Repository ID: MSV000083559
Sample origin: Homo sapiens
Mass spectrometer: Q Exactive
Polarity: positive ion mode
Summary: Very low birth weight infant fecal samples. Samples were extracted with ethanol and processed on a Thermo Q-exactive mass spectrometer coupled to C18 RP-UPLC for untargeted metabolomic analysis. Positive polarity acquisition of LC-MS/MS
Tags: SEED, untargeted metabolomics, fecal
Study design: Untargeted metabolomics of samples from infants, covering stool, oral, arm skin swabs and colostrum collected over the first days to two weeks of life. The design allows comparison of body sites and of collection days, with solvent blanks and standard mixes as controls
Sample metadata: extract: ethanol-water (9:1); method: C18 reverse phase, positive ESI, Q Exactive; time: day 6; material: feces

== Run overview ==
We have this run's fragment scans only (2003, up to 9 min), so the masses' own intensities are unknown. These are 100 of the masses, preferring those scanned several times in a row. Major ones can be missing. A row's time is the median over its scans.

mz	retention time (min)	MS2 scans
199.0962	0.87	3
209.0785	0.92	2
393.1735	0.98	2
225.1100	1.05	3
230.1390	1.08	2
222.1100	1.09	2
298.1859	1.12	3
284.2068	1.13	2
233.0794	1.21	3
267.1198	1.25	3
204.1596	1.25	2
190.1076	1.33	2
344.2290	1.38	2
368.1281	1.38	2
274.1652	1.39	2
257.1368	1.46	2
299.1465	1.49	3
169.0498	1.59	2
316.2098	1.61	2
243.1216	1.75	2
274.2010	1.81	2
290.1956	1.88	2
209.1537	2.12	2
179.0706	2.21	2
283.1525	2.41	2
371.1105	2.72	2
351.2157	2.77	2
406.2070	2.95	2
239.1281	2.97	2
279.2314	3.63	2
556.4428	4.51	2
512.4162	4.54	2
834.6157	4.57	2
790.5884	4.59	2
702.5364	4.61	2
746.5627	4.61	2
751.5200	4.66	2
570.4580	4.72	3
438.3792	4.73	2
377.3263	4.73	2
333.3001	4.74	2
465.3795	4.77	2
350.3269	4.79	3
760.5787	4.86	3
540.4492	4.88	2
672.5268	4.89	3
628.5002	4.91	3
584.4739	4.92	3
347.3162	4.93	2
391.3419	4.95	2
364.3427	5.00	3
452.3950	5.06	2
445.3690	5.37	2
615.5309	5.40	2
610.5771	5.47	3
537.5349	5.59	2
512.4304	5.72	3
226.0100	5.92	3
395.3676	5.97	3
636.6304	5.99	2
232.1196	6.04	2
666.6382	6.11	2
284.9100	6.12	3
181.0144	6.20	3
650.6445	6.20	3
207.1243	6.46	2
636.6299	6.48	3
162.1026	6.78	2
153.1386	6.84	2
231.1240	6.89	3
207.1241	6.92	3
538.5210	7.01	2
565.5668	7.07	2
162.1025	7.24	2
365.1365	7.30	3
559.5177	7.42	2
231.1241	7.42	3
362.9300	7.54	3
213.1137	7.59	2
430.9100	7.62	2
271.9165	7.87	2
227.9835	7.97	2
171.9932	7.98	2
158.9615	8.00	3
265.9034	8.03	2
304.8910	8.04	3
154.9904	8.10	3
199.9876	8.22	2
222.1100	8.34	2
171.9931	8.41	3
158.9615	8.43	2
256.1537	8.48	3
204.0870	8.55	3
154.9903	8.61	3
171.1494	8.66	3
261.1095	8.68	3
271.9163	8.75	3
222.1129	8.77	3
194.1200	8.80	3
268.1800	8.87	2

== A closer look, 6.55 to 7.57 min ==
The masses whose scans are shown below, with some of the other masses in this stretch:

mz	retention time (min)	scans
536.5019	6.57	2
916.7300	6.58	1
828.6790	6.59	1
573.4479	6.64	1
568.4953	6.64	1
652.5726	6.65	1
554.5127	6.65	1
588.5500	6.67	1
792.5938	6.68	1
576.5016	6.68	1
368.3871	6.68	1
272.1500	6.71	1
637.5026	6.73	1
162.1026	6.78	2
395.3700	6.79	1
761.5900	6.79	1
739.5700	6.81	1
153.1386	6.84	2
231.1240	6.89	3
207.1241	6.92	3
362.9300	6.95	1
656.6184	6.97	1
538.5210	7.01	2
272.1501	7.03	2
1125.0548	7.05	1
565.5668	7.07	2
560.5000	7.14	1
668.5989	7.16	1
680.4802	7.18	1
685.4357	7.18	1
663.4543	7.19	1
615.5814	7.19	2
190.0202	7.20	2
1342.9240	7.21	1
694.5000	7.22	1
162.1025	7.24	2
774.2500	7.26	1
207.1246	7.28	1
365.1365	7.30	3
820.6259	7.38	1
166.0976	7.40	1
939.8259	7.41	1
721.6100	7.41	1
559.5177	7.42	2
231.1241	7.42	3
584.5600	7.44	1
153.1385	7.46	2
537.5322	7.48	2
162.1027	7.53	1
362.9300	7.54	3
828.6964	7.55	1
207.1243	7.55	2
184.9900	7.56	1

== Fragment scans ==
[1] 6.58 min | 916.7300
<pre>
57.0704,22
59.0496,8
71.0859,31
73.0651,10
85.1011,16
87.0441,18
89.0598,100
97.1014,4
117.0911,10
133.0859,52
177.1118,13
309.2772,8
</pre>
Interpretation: Fragments with one fitting formula: 117.0911 C6H13O2+, 89.0598 C4H9O2+, 87.0441 C4H7O2+, 85.1011 C6H13+, 73.0651 C4H9O+, 71.0859 C5H11+, 59.0496 C3H7O+, 57.0704 C4H9+. Possible markers: 89.0598 (polyethylene glycol unit).

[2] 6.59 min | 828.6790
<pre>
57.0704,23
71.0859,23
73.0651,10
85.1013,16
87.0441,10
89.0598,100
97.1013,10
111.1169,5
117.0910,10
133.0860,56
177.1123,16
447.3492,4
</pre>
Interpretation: Ion formula probably C44H94NO12+. Estimated probability 0.69.
Assigned peaks: 447.3492 C28H47O4+; 117.0910 C6H13O2+; 111.1169 C8H15+; 97.1013 C7H13+; 87.0441 C4H7O2+; 85.1013 C6H13+; 73.0651 C4H9O+; 71.0859 C5H11+; 57.0704 C4H9+
Ranked candidates for C44H90O12 [M+NH4]+: 17% CCCCCCCCCCCCCCCCCCCCCCOCCOCCOCCOCCOCCOCCOCCOCCOCCOCCOCCO (in silico); 83% something else

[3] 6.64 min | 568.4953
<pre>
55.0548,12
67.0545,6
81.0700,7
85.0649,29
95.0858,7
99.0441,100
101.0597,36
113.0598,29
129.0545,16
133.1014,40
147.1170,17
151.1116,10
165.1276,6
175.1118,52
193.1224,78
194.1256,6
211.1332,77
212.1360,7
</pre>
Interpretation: Formula candidates: C34H66NO5+ 0.58. If right, neutral C34H62O5, [M+NH4]+. Assuming C34H66NO5+: fragment formulas: 211.1332 C12H19O3+, 193.1224 C12H17O2+, 175.1118 C12H15O+, 165.1276 C11H17O+, 151.1116 C10H15O+, 147.1170 C11H15+, 133.1014 C10H13+, 129.0545 C6H9O3+, 113.0598 C6H9O2+, 101.0597 C5H9O2+, 99.0441 C5H7O2+, 95.0858 C7H11+, 85.0649 C5H9O+, 81.0700 C6H9+, 67.0545 C5H7+, 55.0548 C4H7+.

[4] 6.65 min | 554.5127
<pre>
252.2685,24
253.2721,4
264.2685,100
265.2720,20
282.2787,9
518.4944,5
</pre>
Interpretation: Probably Cer 34:1;O3, C34H67NO4, as [M+H]+. Estimated probability 0.86.
Assigned peaks: 518.4944 C34H64NO2+ loss of 2 H2O; 282.2787 C18H36NO+; 264.2685 C18H34N+; 252.2685 C17H34N+

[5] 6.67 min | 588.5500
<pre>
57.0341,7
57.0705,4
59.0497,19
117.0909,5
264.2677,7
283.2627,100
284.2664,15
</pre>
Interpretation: Fragments with one fitting formula: 59.0497 C3H7O+, 57.0341 C3H5O+.

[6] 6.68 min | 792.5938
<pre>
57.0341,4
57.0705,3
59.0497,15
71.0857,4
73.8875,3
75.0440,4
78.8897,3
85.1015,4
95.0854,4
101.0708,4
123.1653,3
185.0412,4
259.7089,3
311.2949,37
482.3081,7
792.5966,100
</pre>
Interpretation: Ion formula probably C44H83NNaO9+. A better scan would help confirm this. Estimated probability 0.51.
Assigned peaks: 792.5966 C44H83NNaO9+ (precursor); 482.3081 C24H45NNaO7+; 311.2949 C20H39O2+; 185.0412 C6H10NaO5+; 95.0854 C7H11+; 85.1015 C6H13+; 75.0440 C3H7O2+; 71.0857 C5H11+; 59.0497 C3H7O+; 57.0705 C4H9+; 57.0341 C3H5O+

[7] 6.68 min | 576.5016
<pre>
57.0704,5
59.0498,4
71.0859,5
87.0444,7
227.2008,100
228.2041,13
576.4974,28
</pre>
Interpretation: Formula candidates: C36H66NO4+ 0.40. Fragments with one fitting formula: 87.0444 C4H7O2+, 71.0859 C5H11+.

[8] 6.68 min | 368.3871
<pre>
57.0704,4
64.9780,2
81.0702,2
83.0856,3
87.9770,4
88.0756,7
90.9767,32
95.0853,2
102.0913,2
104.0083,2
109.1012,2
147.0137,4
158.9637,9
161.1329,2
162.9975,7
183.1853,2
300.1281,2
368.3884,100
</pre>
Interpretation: Fragments with one fitting formula: 161.1329 C12H17+, 109.1012 C8H13+, 102.0913 C5H12NO+, 95.0853 C7H11+, 88.0756 C4H10NO+, 83.0856 C6H11+, 81.0702 C6H9+, 57.0704 C4H9+.

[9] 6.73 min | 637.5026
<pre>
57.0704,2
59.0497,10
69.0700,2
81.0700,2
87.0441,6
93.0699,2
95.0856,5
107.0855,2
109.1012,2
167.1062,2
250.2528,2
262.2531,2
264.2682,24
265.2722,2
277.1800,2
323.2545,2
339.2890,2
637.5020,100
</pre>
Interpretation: Fragments with one fitting formula: 109.1012 C8H13+, 107.0855 C8H11+, 95.0856 C7H11+, 93.0699 C7H9+, 87.0441 C4H7O2+, 81.0700 C6H9+, 69.0700 C5H9+, 59.0497 C3H7O+, 57.0704 C4H9+.

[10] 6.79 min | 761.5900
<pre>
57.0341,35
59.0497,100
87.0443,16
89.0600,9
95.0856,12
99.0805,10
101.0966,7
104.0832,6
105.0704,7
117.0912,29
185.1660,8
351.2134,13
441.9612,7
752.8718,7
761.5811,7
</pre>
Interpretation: Fragments with one fitting formula: 117.0912 C6H13O2+, 105.0704 C8H9+, 101.0966 C6H13O+, 99.0805 C6H11O+, 95.0856 C7H11+, 89.0600 C4H9O2+, 87.0443 C4H7O2+, 59.0497 C3H7O+, 57.0341 C3H5O+.

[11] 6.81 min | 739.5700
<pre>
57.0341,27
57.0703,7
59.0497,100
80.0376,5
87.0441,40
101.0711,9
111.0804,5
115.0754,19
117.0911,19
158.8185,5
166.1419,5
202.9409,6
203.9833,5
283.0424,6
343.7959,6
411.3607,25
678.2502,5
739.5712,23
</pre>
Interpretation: Formula candidates: C40H81N2NaO6P+ 0.10. Fragments with one fitting formula: 117.0911 C6H13O2+, 115.0754 C6H11O2+, 101.0711 C4H9N2O+, 87.0441 C4H7O2+, 59.0497 C3H7O+, 57.0703 C4H9+, 57.0341 C3H5O+.

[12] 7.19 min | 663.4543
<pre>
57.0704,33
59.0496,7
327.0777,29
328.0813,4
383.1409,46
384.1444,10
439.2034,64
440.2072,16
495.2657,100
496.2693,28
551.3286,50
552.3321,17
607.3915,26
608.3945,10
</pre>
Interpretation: C42H63O4P, seen as [M+H]+. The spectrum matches Tris(2,4-di-tert-butylphenyl)phosphate, CC(C)(C)c1ccc(OP(=O)(Oc2ccc(C(C)(C)C)cc2C(C)(C)C)Oc2ccc(C(C)(C)C)cc2C(C)(C)C)c(C(C)(C)C)c1 (MSI level 2). Belongs to Organic phosphoric acids and derivatives.
Assigned peaks: 607.3915 C38H56O4P+ loss of C4H8; 551.3286 C34H48O4P+; 495.2657 C30H40O4P+; 439.2034 C26H32O4P+; 383.1409 C22H24O4P+; 327.0777 C18H16O4P+

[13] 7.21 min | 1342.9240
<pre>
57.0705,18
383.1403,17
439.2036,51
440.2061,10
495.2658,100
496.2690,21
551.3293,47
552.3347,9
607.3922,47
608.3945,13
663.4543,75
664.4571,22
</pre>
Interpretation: Comes out with scan 12, and together they fit one molecule, C42H63O4P, as [M+H]+ there and [2M+NH4]+ here. So this ion is probably C84H130NO8P2+.

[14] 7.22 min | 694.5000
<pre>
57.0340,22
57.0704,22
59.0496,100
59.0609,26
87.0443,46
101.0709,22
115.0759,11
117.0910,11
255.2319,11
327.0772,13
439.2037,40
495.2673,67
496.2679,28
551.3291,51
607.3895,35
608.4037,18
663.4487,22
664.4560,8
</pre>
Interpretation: Fragments with one fitting formula: 117.0910 C6H13O2+, 115.0759 C6H11O2+, 101.0709 C4H9N2O+, 87.0443 C4H7O2+, 59.0609 C2H7N2+, 59.0496 C3H7O+, 57.0704 C4H9+, 57.0340 C3H5O+.

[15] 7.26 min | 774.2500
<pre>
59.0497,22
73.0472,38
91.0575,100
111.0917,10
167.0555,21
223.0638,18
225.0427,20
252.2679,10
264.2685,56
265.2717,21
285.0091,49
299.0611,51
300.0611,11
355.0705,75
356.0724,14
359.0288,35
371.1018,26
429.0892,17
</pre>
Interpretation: Reads as siloxane background ion. Estimated probability 0.95.

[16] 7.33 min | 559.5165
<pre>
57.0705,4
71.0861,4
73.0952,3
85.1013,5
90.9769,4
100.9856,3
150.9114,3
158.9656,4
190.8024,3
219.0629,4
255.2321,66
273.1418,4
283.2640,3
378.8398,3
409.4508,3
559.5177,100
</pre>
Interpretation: [M+Na]+ of C34H68N2O2; a weak lead is N-[2-(hexadecanoylamino)ethyl]hexadecanamide, CCCCCCCCCCCCCCCC(=O)NCCNC(=O)CCCCCCCCCCCCCCC or something close to it. Estimated probability 0.62. Class: Fatty Acyls. This ion alone may not settle the call.
Assigned peaks: 559.5177 C34H68N2NaO2+ (precursor); 409.4508 C27H57N2+; 283.2640 C18H35O2+; 255.2321 C16H31O2+; 85.1013 C6H13+; 71.0861 C5H11+; 57.0705 C4H9+

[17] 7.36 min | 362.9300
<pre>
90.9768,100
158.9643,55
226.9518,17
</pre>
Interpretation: Reads as salt cluster ion. Estimated probability 0.97.

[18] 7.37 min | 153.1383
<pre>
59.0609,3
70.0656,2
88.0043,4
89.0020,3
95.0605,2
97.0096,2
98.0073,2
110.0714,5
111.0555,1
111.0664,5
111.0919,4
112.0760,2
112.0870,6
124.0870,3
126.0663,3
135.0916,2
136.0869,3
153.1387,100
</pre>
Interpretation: Ion formula probably C9H17N2+. A better scan would help confirm this.

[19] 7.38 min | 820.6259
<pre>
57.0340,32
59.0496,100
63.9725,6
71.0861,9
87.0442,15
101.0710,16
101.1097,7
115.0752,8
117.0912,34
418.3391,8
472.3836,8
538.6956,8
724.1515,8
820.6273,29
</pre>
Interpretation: Tentatively the lipid HexCer 40:2;O3 (C46H87NO9, [M+Na]+). This ion alone may not settle the call. Estimated probability 0.55.
Assigned peaks: 820.6273 C46H87NNaO9+ (precursor); 117.0912 C6H13O2+; 115.0752 C6H11O2+; 87.0442 C4H7O2+; 71.0861 C5H11+; 59.0496 C3H7O+; 57.0340 C3H5O+

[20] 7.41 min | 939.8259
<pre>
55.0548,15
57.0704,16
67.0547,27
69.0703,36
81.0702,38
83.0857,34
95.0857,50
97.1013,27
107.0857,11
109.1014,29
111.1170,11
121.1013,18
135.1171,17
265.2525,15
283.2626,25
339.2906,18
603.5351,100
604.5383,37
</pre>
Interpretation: Fragments with one fitting formula: 135.1171 C10H15+, 121.1013 C9H13+, 111.1170 C8H15+, 109.1014 C8H13+, 107.0857 C8H11+, 97.1013 C7H13+, 95.0857 C7H11+, 83.0857 C6H11+, 81.0702 C6H9+, 69.0703 C5H9+, 67.0547 C5H7+, 57.0704 C4H9+, 55.0548 C4H7+.

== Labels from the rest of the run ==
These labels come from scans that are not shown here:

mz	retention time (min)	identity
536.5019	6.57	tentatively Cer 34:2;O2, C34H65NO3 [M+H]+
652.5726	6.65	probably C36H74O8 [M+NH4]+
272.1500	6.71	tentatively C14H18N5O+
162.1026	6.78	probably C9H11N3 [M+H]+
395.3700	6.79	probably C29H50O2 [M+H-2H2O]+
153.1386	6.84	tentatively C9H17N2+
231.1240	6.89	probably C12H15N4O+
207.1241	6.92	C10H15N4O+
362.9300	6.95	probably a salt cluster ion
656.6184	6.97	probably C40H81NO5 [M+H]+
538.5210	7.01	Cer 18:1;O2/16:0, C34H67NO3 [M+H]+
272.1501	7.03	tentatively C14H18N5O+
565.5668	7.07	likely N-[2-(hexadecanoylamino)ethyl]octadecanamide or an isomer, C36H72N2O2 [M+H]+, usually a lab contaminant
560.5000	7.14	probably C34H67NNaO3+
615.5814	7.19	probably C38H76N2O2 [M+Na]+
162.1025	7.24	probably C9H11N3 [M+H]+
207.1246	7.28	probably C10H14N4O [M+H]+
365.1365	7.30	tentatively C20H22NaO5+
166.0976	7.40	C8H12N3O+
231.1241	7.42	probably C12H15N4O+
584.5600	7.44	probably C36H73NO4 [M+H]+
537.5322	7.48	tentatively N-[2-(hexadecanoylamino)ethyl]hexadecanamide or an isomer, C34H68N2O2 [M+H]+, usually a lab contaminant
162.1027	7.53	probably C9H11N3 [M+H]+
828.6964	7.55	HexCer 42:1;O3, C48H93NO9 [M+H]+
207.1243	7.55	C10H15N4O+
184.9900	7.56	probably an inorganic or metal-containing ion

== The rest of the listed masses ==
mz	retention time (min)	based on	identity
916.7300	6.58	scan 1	no label
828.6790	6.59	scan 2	tentatively C44H94NO12+
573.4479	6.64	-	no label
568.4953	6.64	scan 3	no label
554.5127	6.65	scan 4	likely Cer 34:1;O3, C34H67NO4 [M+H]+
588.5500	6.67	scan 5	no label
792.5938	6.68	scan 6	tentatively C44H83NNaO9+
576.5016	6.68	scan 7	no label
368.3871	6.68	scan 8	no label
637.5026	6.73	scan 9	no label
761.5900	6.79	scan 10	no label
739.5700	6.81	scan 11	no label
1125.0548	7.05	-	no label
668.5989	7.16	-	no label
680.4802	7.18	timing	probably [M+NH4]+ of the molecule that gives 663.4543 (putatively Tris(2,4-di-tert-butylphenyl)phosphate), usually a lab contaminant
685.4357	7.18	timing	probably [M+Na]+ of the molecule that gives 663.4543 (putatively Tris(2,4-di-tert-butylphenyl)phosphate), usually a lab contaminant
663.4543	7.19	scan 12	putatively Tris(2,4-di-tert-butylphenyl)phosphate, C42H63O4P [M+H]+, usually a lab contaminant
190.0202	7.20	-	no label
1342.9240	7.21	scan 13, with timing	probably [2M+NH4]+ of the molecule that gives 663.4543 (putatively Tris(2,4-di-tert-butylphenyl)phosphate), usually a lab contaminant
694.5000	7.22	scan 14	no label
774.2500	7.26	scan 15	probably a siloxane background ion
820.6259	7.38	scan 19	tentatively HexCer 40:2;O3, C46H87NO9 [M+Na]+
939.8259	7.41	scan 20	no label
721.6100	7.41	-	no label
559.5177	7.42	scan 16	tentatively N-[2-(hexadecanoylamino)ethyl]hexadecanamide or an isomer, C34H68N2O2 [M+Na]+, usually a lab contaminant
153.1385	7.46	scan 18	tentatively C9H17N2+
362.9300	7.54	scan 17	probably a salt cluster ion

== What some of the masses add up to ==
- At 7.19 min, 4 masses probably come from one molecule, putatively Tris(2,4-di-tert-butylphenyl)phosphate (C42H63O4P), usually a lab contaminant: 663.4543 [M+H]+, 685.4357 [M+Na]+, 680.4802 [M+NH4]+ and 1342.9240 [2M+NH4]+.